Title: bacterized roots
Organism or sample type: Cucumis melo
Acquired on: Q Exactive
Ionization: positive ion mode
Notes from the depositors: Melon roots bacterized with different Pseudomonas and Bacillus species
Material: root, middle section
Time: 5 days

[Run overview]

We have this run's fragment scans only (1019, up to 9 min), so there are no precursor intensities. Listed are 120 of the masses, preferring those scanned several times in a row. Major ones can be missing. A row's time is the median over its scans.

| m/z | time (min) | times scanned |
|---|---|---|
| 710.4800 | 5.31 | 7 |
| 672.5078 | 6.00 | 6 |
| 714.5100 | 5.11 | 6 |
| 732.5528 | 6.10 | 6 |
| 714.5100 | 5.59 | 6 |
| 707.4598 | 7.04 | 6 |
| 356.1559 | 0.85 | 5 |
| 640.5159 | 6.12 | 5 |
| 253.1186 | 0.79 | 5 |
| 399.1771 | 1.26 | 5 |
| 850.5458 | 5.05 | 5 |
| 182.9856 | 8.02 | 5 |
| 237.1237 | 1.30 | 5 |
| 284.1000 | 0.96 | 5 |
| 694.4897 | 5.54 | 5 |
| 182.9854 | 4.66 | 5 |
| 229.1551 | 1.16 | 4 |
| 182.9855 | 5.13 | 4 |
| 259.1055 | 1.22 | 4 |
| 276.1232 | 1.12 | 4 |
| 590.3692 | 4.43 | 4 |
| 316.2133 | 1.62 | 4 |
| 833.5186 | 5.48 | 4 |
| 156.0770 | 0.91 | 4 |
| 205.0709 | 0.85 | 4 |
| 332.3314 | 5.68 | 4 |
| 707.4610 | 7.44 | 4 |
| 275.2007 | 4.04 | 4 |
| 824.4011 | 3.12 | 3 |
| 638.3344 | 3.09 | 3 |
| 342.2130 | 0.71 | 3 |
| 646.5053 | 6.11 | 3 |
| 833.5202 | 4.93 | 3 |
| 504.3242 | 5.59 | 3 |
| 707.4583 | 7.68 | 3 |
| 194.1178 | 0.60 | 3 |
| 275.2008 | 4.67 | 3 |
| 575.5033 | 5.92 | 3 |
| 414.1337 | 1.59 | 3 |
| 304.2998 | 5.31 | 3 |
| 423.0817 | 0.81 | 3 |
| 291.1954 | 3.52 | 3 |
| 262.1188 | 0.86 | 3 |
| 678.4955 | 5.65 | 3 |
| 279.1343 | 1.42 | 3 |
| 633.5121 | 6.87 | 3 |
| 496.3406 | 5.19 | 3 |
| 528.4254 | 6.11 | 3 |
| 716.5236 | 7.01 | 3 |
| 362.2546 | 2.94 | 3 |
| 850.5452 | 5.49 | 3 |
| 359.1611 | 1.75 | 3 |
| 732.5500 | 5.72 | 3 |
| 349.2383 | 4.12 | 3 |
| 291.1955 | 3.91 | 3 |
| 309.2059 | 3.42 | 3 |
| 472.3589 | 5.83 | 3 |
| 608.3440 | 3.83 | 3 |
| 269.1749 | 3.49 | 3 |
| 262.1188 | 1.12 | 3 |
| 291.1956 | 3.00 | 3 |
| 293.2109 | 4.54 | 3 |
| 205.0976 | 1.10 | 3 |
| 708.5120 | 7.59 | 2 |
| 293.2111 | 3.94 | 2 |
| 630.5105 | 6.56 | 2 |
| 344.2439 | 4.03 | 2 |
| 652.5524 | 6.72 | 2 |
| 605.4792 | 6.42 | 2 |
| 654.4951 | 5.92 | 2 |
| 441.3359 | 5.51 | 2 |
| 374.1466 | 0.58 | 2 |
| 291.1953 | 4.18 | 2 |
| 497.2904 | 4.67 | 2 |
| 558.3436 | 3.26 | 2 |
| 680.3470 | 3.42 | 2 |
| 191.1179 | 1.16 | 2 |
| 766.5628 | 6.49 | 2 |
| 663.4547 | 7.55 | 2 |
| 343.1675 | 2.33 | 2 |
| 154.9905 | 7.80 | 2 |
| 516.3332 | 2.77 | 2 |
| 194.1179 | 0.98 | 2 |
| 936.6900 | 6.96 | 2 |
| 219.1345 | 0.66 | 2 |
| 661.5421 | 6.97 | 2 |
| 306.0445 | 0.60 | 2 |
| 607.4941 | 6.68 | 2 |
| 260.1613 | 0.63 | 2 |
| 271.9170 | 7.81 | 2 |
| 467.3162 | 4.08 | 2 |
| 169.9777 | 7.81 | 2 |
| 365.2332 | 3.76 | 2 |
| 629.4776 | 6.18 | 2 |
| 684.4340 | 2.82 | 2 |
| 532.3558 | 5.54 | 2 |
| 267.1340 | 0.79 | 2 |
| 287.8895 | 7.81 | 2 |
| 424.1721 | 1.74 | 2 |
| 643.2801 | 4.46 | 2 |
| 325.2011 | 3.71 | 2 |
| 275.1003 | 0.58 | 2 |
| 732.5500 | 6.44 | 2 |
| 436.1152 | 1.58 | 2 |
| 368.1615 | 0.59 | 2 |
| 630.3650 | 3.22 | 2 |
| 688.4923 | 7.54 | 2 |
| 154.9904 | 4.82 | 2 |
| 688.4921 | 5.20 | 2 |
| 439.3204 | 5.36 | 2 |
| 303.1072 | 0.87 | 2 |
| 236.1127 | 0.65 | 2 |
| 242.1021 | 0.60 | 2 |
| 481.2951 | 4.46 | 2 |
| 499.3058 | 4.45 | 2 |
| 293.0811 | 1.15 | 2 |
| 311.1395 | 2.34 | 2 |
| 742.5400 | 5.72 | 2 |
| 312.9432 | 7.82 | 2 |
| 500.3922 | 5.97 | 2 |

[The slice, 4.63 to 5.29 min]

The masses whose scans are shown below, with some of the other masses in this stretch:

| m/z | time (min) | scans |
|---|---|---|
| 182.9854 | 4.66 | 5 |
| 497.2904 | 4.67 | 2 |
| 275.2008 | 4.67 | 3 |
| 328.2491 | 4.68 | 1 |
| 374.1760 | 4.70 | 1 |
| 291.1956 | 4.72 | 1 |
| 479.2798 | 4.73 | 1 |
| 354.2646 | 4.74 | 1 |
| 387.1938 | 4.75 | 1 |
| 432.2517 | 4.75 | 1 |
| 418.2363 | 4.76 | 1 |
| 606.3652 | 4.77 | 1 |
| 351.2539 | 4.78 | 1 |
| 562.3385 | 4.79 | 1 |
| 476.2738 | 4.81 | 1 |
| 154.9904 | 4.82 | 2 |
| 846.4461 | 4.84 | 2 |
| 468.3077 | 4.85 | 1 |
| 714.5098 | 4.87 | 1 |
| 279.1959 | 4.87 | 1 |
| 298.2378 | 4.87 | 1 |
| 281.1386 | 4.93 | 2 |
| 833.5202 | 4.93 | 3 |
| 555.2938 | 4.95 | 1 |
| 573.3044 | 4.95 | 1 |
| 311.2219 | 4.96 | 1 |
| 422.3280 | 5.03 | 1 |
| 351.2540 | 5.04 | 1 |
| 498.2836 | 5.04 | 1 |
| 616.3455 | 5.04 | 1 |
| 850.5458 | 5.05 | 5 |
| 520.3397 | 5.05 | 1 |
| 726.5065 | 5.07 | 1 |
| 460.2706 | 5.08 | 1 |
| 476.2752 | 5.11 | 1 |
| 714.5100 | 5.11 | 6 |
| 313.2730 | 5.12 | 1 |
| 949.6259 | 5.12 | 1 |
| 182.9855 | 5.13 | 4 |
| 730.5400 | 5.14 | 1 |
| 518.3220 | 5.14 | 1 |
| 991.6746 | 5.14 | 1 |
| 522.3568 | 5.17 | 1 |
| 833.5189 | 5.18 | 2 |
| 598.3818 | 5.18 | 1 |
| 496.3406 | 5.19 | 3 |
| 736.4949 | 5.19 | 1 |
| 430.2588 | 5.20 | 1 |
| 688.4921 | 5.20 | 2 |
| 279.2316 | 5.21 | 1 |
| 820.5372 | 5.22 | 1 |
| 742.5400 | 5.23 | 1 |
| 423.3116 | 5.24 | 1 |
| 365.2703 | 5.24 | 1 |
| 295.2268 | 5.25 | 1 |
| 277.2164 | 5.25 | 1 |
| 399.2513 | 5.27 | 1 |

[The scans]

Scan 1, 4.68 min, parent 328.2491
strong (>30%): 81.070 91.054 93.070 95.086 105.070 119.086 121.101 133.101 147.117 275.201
The ion is C18H34NO4+.
Peak assignments: 81.070 = C6H9+ | 91.054 = C7H7+ | 93.070 = C7H9+ | 95.086 = C7H11+ | 105.070 = C8H9+ | 119.086 = C9H11+ | 133.101 = C10H13+ | 147.117 = C11H15+ | 275.201 = C18H27O2+ (2 H2O + NH3 lost)

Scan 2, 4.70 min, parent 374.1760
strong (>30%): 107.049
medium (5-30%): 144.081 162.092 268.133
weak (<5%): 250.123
Best ion formula, uncertain: C24H24NO3+.
Peak assignments: 107.049 = C7H7O+ | 144.081 = C10H10N+ | 162.092 = C10H12NO+ | 250.123 = C17H16NO+ | 268.133 = C17H18NO2+

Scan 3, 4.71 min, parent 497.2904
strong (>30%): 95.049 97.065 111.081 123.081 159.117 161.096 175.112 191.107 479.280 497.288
The ion is C30H41O6+. Likely class: Steroids and steroid derivatives.
Peak assignments: 95.049 = C6H7O+ | 97.065 = C6H9O+ | 111.081 = C7H11O+ | 123.081 = C8H11O+ | 159.117 = C12H15+ | 161.096 = C11H13O+ | 175.112 = C12H15O+ | 191.107 = C12H15O2+ | 479.280 = C30H39O5+ (H2O lost) | 497.288 = C30H41O6+ (precursor)

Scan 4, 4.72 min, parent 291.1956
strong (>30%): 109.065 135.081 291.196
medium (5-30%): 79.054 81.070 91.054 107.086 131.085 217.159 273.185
The ion is C18H27O3+.
Peak assignments: 79.054 = C6H7+ | 81.070 = C6H9+ | 91.054 = C7H7+ | 107.086 = C8H11+ | 109.065 = C7H9O+ | 131.085 = C10H11+ | 135.081 = C9H11O+ | 217.159 = C15H21O+ (C3H6O2 lost) | 273.185 = C18H25O2+ (H2O lost) | 291.196 = C18H27O3+ (precursor)

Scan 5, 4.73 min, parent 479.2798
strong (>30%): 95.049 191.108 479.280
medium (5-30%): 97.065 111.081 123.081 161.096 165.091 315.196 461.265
The ion is C30H39O5+. Likely class: Steroids and steroid derivatives.
Peak assignments: 95.049 = C6H7O+ | 97.065 = C6H9O+ | 111.081 = C7H11O+ | 123.081 = C8H11O+ | 161.096 = C11H13O+ | 165.091 = C10H13O2+ | 191.108 = C12H15O2+ | 315.196 = C20H27O3+ | 479.280 = C30H39O5+ (precursor)

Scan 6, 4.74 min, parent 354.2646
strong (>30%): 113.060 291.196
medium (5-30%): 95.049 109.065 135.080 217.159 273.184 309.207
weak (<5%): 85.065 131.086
The ion is C20H36NO4+.
Peak assignments: 95.049 = C6H7O+ | 109.065 = C7H9O+ | 113.060 = C6H9O2+ | 135.080 = C9H11O+ | 273.184 = C18H25O2+ | 291.196 = C18H27O3+ | 309.207 = C18H29O4+ (C2H7N lost)

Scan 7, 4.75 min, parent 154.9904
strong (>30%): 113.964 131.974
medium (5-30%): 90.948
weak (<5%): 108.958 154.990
Likely inorganic or metal-containing ion.

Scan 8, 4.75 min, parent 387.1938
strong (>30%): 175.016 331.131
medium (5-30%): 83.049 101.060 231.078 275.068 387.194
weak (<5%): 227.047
Best ion formula, uncertain: C21H27N2O5+.
Peak assignments: 83.049 = C5H7O+ | 101.060 = C5H9O2+ | 275.068 = C13H11N2O5+ | 331.131 = C17H19N2O5+ (C4H8 lost) | 387.194 = C21H27N2O5+ (precursor)

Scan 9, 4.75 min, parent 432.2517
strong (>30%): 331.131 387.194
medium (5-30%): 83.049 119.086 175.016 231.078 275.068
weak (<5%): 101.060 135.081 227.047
Tentative formulas, best first: C21H39NO6P+ 0.55. Top candidate: [M+H]+ of C21H38NO6P. Under C21H39NO6P+: fragments: 387.194 C19H32O6P+, 331.131 C15H24O6P+, 275.068 C11H16O6P+, 231.078 C10H16O4P+, 175.016 C6H8O4P+, 119.086 C9H11+, 83.049 C5H7O+. Mass differences fit C2H7N to 387.194.

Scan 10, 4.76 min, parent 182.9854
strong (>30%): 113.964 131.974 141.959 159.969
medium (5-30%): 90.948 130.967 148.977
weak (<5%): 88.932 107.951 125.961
Likely inorganic or metal-containing ion.

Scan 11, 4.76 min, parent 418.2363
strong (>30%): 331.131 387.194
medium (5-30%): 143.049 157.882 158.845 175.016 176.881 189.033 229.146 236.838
Tentative formulas, best first: C20H37NO6P+ 0.50. Top candidate: [M+H]+ of C20H36NO6P. Under C20H37NO6P+: fragment formulas: 387.194 C19H32O6P+, 331.131 C15H24O6P+, 175.016 C6H8O4P+, 143.049 C10H7O+. Mass differences fit CH5N to 387.194.

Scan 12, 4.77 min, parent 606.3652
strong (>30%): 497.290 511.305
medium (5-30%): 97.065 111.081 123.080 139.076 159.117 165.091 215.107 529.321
Likely formula C33H48O9 ([M+NH4]+, ion C33H52NO9+).
Peak assignments: 97.065 = C6H9O+ | 111.081 = C7H11O+ | 123.080 = C8H11O+ | 139.076 = C8H11O2+ | 159.117 = C12H15+ | 165.091 = C10H13O2+ | 215.107 = C14H15O2+ | 497.290 = C30H41O6+ | 511.305 = C31H43O6+

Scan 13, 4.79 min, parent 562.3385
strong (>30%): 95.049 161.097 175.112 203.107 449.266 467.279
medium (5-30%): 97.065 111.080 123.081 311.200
Likely formula C31H44O8 ([M+NH4]+, ion C31H48NO8+).
Structure candidates for C31H44O8 [M+NH4]+, most likely first: 0.24 CC(=O)OC(C)(C)C=CC(=O)C(C)(O)C1C(O)CC2(C)C3CC=C4C(CC(O)C(=O)C4(C)C)C3C(=O)CC12C | 0.05 CC(=O)OC(C)C=CC(=O)C(C)(O)C1C(O)CC2(C)C3CC=C4C(CC(O)C(=O)C4(C)C)C3(C)C(=O)CC12C | 0.71 something else
Peak assignments: 95.049 = C6H7O+ | 97.065 = C6H9O+ | 111.080 = C7H11O+ | 123.081 = C8H11O+ | 161.097 = C11H13O+ | 175.112 = C12H15O+ | 203.107 = C13H15O2+ | 311.200 = C21H27O2+ | 467.279 = C29H39O5+

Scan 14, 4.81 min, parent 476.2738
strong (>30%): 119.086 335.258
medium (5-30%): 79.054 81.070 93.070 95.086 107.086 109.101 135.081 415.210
By mass alone: 119.086 C9H11+, 109.101 C8H13+, 107.086 C8H11+, 95.086 C7H11+, 93.070 C7H9+, 81.070 C6H9+, 79.054 C6H7+.

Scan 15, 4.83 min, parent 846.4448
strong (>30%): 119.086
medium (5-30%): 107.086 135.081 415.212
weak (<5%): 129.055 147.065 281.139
By mass alone: 135.081 C9H11O+, 119.086 C9H11+, 107.086 C8H11+.

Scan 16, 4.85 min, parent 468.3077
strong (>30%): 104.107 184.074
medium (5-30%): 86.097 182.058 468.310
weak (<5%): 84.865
Lipid: LPC 14:0 (C22H46NO7P, [M+H]+).
Peak assignments: 86.097 = C5H12N+ | 104.107 = C5H14NO+ | 182.058 = C5H13NO4P+ | 184.074 = C5H15NO4P+ | 468.310 = C22H47NO7P+ (precursor)

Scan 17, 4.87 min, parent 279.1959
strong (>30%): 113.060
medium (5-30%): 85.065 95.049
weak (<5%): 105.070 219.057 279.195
The ion is C17H27O3+.
Peak assignments: 85.065 = C5H9O+ | 95.049 = C6H7O+ | 113.060 = C6H9O2+ | 279.195 = C17H27O3+ (precursor)

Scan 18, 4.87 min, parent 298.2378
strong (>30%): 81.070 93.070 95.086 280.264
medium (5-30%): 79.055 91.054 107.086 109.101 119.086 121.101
The ion is C17H32NO3+.
Peak assignments: 79.055 = C6H7+ | 81.070 = C6H9+ | 91.054 = C7H7+ | 93.070 = C7H9+ | 95.086 = C7H11+ | 107.086 = C8H11+ | 109.101 = C8H13+ | 119.086 = C9H11+

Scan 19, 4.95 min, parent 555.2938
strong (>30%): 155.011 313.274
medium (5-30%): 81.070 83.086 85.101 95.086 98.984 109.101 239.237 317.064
Likely the lipid LPI 16:0 (C25H49O12P, [M+H-H2O]+).
Peak assignments: 81.070 = C6H9+ | 83.086 = C6H11+ | 85.101 = C6H13+ | 95.086 = C7H11+ | 98.984 = H4O4P+ | 109.101 = C8H13+ | 155.011 = C3H8O5P+ | 239.237 = C16H31O+ | 313.274 = C19H37O3+ | 317.064 = C9H18O10P+

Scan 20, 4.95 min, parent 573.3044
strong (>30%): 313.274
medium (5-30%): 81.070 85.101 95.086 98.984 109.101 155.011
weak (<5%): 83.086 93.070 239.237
Elutes with scan 19, and the two masses fit one molecule, C25H49O12P, as [M+H-H2O]+ there and [M+H]+ here. A weak lead: LPI 16:0, C25H49O12P, [M+H]+. Another ion of the same compound would help confirm this.
Peak assignments: 81.070 = C6H9+ | 83.086 = C6H11+ | 85.101 = C6H13+ | 95.086 = C7H11+ | 98.984 = H4O4P+ | 109.101 = C8H13+ | 155.011 = C3H8O5P+ | 239.237 = C16H31O+ | 313.274 = C19H37O3+

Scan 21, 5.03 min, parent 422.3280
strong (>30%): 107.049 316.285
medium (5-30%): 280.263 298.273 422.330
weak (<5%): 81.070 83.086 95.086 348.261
Tentative formulas, best first: C25H44NO4+ 0.80. Under C25H44NO4+: fragment formulas: 316.285 C18H38NO3+, 298.273 C18H36NO2+, 280.263 C18H34NO+, 107.049 C7H7O+.

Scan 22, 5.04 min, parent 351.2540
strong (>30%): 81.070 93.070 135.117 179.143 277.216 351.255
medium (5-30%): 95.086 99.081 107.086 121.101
The ion is C21H35O4+.
Peak assignments: 81.070 = C6H9+ | 93.070 = C7H9+ | 95.086 = C7H11+ | 99.081 = C6H11O+ | 107.086 = C8H11+ | 135.117 = C10H15+ | 179.143 = C12H19O+ | 277.216 = C18H29O2+ (C3H6O2 lost) | 351.255 = C21H35O4+ (precursor)

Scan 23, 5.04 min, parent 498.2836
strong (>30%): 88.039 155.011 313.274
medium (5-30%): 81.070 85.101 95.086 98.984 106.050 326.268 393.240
A weak lead: LPS 16:0, C22H44NO9P, [M+H]+.
Peak assignments: 81.070 = C6H9+ | 85.101 = C6H13+ | 88.039 = C3H6NO2+ | 95.086 = C7H11+ | 98.984 = H4O4P+ | 106.050 = C3H8NO3+ | 155.011 = C3H8O5P+ | 313.274 = C19H37O3+ | 326.268 = C19H36NO3+ | 393.240 = C19H38O6P+

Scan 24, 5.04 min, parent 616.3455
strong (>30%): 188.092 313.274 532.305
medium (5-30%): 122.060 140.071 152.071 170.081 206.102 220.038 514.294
Likely formula C27H54NO12P ([M+H]+, ion C27H55NO12P+).
Structure candidates for C27H54NO12P [M+H]+, most likely first: 0.24 CCCCCCCCCCCCCCCC(=O)OCC(O)COP(=O)(O)OCCNCC1(O)OCC(O)C(O)C1O | 0.09 CCCCCCCCCCCCCCCC(=O)OC(CO)COP(=O)(O)OCCNCC1(O)OCC(O)C(O)C1O | 0.67 something else
Peak assignments: 122.060 = C7H8NO+ | 140.071 = C7H10NO2+ | 152.071 = C8H10NO2+ | 170.081 = C8H12NO3+ | 188.092 = C8H14NO4+ | 206.102 = C8H16NO5+ | 220.038 = C7H11NO5P+ | 313.274 = C19H37O3+ | 514.294 = C26H45NO7P+ | 532.305 = C26H47NO8P+

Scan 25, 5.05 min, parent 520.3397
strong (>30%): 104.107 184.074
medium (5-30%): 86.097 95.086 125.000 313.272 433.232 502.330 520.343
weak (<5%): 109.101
Fragments are those of a lysophosphatidylcholine. Mass fits LPC 18:2, C26H50NO7P, as [M+H]+.
Peak assignments: 86.097 = C5H12N+ | 95.086 = C7H11+ | 104.107 = C5H14NO+ | 109.101 = C8H13+ | 125.000 = C2H6O4P+ | 184.074 = C5H15NO4P+ | 502.330 = C26H49NO6P+ (H2O lost) | 520.343 = C26H51NO7P+ (precursor)

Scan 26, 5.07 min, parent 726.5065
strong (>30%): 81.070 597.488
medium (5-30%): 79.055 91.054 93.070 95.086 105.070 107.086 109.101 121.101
[M+NH4]+ of C40H69O8P; a weak lead is CCC=CCC=CCC=CCCCCCCCC(=O)OC(COC(=O)CCCCCCCC=CCC=CCCCCC)COP(=O)(O)OC or something close to it.
Peak assignments: 79.055 = C6H7+ | 81.070 = C6H9+ | 91.054 = C7H7+ | 93.070 = C7H9+ | 95.086 = C7H11+ | 105.070 = C8H9+ | 107.086 = C8H11+ | 109.101 = C8H13+

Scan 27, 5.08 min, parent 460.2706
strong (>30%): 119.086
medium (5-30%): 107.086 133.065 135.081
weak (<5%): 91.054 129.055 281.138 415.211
Likely formula C26H34O6 ([M+NH4]+, ion C26H38NO6+). A better scan would help confirm this.
Peak assignments: 107.086 = C8H11+ | 119.086 = C9H11+ | 133.065 = C9H9O+ | 135.081 = C9H11O+

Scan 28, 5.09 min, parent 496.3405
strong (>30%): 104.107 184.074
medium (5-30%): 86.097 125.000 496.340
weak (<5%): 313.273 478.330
[M+H]+ of LPC 16:0, C24H50NO7P (rule-based lipid annotation).
Peak assignments: 86.097 = C5H12N+ | 104.107 = C5H14NO+ | 125.000 = C2H6O4P+ | 184.074 = C5H15NO4P+ | 478.330 = C24H49NO6P+ (H2O lost) | 496.340 = C24H51NO7P+ (precursor)

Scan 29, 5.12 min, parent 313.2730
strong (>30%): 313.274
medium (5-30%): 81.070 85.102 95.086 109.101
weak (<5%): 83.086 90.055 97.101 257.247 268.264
A weak lead: MG 16:0, C19H38O4, [M+H-H2O]+.
Peak assignments: 81.070 = C6H9+ | 83.086 = C6H11+ | 85.102 = C6H13+ | 95.086 = C7H11+ | 97.101 = C7H13+ | 109.101 = C8H13+ | 257.247 = C16H33O2+ (C3H4O lost) | 313.274 = C19H37O3+ (precursor)

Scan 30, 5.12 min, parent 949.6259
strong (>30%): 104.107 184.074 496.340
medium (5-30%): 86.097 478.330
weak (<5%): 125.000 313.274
By mass alone: 104.107 C5H14NO+, 86.097 C5H12N+.

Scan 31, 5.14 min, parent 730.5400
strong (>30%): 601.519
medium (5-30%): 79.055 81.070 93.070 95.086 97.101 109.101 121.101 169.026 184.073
The ion is C40H77NO8P+.
Peak assignments: 79.055 = C6H7+ | 81.070 = C6H9+ | 93.070 = C7H9+ | 95.086 = C7H11+ | 97.101 = C7H13+ | 109.101 = C8H13+ | 169.026 = C4H10O5P+ | 184.073 = C5H15NO4P+ | 601.519 = C39H69O4+

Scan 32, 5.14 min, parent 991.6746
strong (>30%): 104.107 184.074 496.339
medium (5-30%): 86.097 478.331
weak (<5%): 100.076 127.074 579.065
Elutes with scan 28, and the two masses fit one molecule, C24H50NO7P, as [M+H]+ there and [2M+H]+ here. So this ion is probably C48H101N2O14P2+.
Peak assignments: 86.097 = C5H12N+ | 104.107 = C5H14NO+ | 184.074 = C5H15NO4P+ | 496.339 = C24H51NO7P+

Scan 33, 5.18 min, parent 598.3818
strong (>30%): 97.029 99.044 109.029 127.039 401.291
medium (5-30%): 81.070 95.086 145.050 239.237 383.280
Likely formula C28H52O12 ([M+NH4]+, ion C28H56NO12+).
Peak assignments: 81.070 = C6H9+ | 95.086 = C7H11+ | 97.029 = C5H5O2+ | 99.044 = C5H7O2+ | 109.029 = C6H5O2+ | 127.039 = C6H7O3+ | 145.050 = C6H9O4+ | 239.237 = C16H31O+ | 401.291 = C22H41O6+

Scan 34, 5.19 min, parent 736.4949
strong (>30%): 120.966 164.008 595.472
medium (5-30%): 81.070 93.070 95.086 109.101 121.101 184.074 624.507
The ion is C39H72NNaO8P+. Likely class: Glycerophospholipids.
Peak assignments: 81.070 = C6H9+ | 93.070 = C7H9+ | 95.086 = C7H11+ | 109.101 = C8H13+ | 164.008 = C2H8NNaO4P+

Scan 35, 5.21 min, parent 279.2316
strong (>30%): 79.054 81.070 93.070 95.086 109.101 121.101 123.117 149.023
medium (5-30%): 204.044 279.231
The ion is C18H31O2+. Likely class: Fatty Acyls.
Peak assignments: 79.054 = C6H7+ | 81.070 = C6H9+ | 93.070 = C7H9+ | 95.086 = C7H11+ | 109.101 = C8H13+ | 123.117 = C9H15+ | 279.231 = C18H31O2+ (precursor)

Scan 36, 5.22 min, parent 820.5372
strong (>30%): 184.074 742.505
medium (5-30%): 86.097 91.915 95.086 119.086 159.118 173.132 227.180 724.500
By mass alone: 173.132 C13H17+, 159.118 C12H15+, 119.086 C9H11+, 95.086 C7H11+, 86.097 C5H12N+.

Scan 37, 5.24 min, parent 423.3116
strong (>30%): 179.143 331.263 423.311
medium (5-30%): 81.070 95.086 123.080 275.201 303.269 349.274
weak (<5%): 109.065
The ion is C25H43O5+.
Peak assignments: 81.070 = C6H9+ | 95.086 = C7H11+ | 109.065 = C7H9O+ | 123.080 = C8H11O+ | 179.143 = C12H19O+ | 275.201 = C18H27O2+ | 303.269 = C21H35O+ | 331.263 = C22H35O2+ (C3H8O3 lost) | 349.274 = C22H37O3+ (C3H6O2 lost) | 423.311 = C25H43O5+ (precursor)

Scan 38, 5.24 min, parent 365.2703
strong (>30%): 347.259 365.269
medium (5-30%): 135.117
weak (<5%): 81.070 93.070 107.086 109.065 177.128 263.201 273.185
The ion is C22H37O4+.
Peak assignments: 81.070 = C6H9+ | 93.070 = C7H9+ | 107.086 = C8H11+ | 109.065 = C7H9O+ | 135.117 = C10H15+ | 177.128 = C12H17O+ | 263.201 = C17H27O2+ | 347.259 = C22H35O3+ (H2O lost) | 365.269 = C22H37O4+ (precursor)

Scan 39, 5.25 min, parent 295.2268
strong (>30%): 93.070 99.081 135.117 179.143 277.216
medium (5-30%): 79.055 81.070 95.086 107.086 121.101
FA 18:3;O, C18H30O3, [M+H]+ (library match). The places of the oxygens and of any double bond are not determined.
Peak assignments: 79.055 = C6H7+ | 81.070 = C6H9+ | 93.070 = C7H9+ | 95.086 = C7H11+ | 99.081 = C6H11O+ | 107.086 = C8H11+ | 135.117 = C10H15+ | 179.143 = C12H19O+ | 277.216 = C18H29O2+ (H2O lost)

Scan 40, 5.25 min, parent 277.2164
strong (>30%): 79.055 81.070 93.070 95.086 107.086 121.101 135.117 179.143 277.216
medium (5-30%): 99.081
Elutes with scan 39, and together they fit one molecule, C18H30O3, as [M+H]+ there and [M+H-H2O]+ here. So this ion is probably C18H29O2+.
Peak assignments: 79.055 = C6H7+ | 81.070 = C6H9+ | 93.070 = C7H9+ | 95.086 = C7H11+ | 99.081 = C6H11O+ | 107.086 = C8H11+ | 135.117 = C10H15+ | 179.143 = C12H19O+ (C6H10O lost) | 277.216 = C18H29O2+ (precursor)

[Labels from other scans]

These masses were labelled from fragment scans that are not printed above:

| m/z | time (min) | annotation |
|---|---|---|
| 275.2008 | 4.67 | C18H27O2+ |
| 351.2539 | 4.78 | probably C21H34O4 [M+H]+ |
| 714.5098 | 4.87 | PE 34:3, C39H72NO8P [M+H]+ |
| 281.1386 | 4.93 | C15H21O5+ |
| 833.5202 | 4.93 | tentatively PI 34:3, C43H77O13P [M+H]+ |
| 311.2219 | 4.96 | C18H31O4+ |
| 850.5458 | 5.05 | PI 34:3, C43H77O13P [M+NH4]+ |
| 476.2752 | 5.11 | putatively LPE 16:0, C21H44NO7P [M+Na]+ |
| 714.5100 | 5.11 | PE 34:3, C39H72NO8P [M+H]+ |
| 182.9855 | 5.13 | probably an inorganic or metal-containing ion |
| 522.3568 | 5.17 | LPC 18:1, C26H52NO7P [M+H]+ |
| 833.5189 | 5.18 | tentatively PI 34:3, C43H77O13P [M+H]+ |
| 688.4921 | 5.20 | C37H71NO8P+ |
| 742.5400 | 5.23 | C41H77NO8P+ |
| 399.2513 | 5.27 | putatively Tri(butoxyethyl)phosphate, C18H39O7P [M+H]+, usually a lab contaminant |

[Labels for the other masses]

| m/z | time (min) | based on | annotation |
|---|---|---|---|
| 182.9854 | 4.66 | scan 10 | probably an inorganic or metal-containing ion |
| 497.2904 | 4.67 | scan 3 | C30H41O6+ |
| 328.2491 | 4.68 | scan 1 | C18H34NO4+ |
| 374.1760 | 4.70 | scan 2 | tentatively C24H24NO3+ |
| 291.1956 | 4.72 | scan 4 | C18H27O3+ |
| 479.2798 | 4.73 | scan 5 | C30H39O5+ |
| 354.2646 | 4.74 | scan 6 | C20H36NO4+ |
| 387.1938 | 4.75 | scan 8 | tentatively C21H27N2O5+ |
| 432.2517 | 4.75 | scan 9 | unknown |
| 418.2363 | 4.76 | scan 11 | unknown |
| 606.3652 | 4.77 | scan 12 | probably C33H48O9 [M+NH4]+ |
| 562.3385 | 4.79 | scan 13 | probably C31H44O8 [M+NH4]+ |
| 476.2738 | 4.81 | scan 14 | unknown |
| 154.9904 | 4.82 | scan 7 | probably an inorganic or metal-containing ion |
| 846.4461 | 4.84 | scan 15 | unknown |
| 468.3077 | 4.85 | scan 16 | LPC 14:0, C22H46NO7P [M+H]+ |
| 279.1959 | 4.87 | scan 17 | C17H27O3+ |
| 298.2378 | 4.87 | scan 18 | C17H32NO3+ |
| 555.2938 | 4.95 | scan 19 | likely LPI 16:0, C25H49O12P [M+H-H2O]+ |
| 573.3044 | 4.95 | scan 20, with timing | probably [M+H]+ of the molecule that gives 555.2938 (likely LPI 16:0) |
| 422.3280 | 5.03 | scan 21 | unknown |
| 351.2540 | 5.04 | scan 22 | C21H35O4+ |
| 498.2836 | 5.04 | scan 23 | tentatively LPS 16:0, C22H44NO9P [M+H]+ |
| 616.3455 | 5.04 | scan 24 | probably C27H54NO12P [M+H]+ |
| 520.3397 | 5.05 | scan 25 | LPC 18:2, C26H50NO7P [M+H]+ |
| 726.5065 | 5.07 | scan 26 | tentatively CCC=CCC=CCC=CCCCCCCCC(=O)OC(COC(=O)CCCCCCCC=CCC=CCCCCC)COP(=O)(O)OC or an isomer, C40H69O8P [M+NH4]+ |
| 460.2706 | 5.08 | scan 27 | probably C26H34O6 [M+NH4]+ |
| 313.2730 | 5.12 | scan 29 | tentatively MG 16:0, C19H38O4 [M+H-H2O]+ |
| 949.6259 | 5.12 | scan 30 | unknown |
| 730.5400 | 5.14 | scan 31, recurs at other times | C40H77NO8P+ (perhaps background, or a peak's tail) |
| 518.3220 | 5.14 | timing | probably [M+Na]+ of the molecule that gives 496.3406 (LPC 16:0) |
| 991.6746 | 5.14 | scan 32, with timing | probably [2M+H]+ of the molecule that gives 496.3406 (LPC 16:0) |
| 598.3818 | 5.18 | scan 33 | probably C28H52O12 [M+NH4]+ |
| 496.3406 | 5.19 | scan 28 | LPC 16:0, C24H50NO7P [M+H]+ |
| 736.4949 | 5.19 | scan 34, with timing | probably [M+Na]+ of the molecule that gives 714.5100 (PE 34:3) |
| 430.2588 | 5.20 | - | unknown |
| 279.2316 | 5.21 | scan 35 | C18H31O2+ |
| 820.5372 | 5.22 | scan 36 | unknown |
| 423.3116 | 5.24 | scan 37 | C25H43O5+ |
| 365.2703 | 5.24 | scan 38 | C22H37O4+ |
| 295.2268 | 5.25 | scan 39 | putatively FA 18:3;O, C18H30O3 [M+H]+ |
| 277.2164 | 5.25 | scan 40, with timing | probably [M+H-H2O]+ of the molecule that gives 295.2268 (putatively FA 18:3;O) |

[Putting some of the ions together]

- At 4.95 min, 2 masses probably come from one molecule, likely LPI 16:0 (C25H49O12P): 555.2938 [M+H-H2O]+ and 573.3044 [M+H]+.
- At 5.11 min, 2 masses probably come from one molecule, PE 34:3 (C39H72NO8P): 714.5100 [M+H]+ and 736.4949 [M+Na]+.
- At 5.19 min, 3 masses probably come from one molecule, LPC 16:0 (C24H50NO7P): 496.3406 [M+H]+, 518.3220 [M+Na]+ and 991.6746 [2M+H]+.
- At 5.25 min, 2 masses probably come from one molecule, putatively FA 18:3;O (C18H30O3): 295.2268 [M+H]+ and 277.2164 [M+H-H2O]+.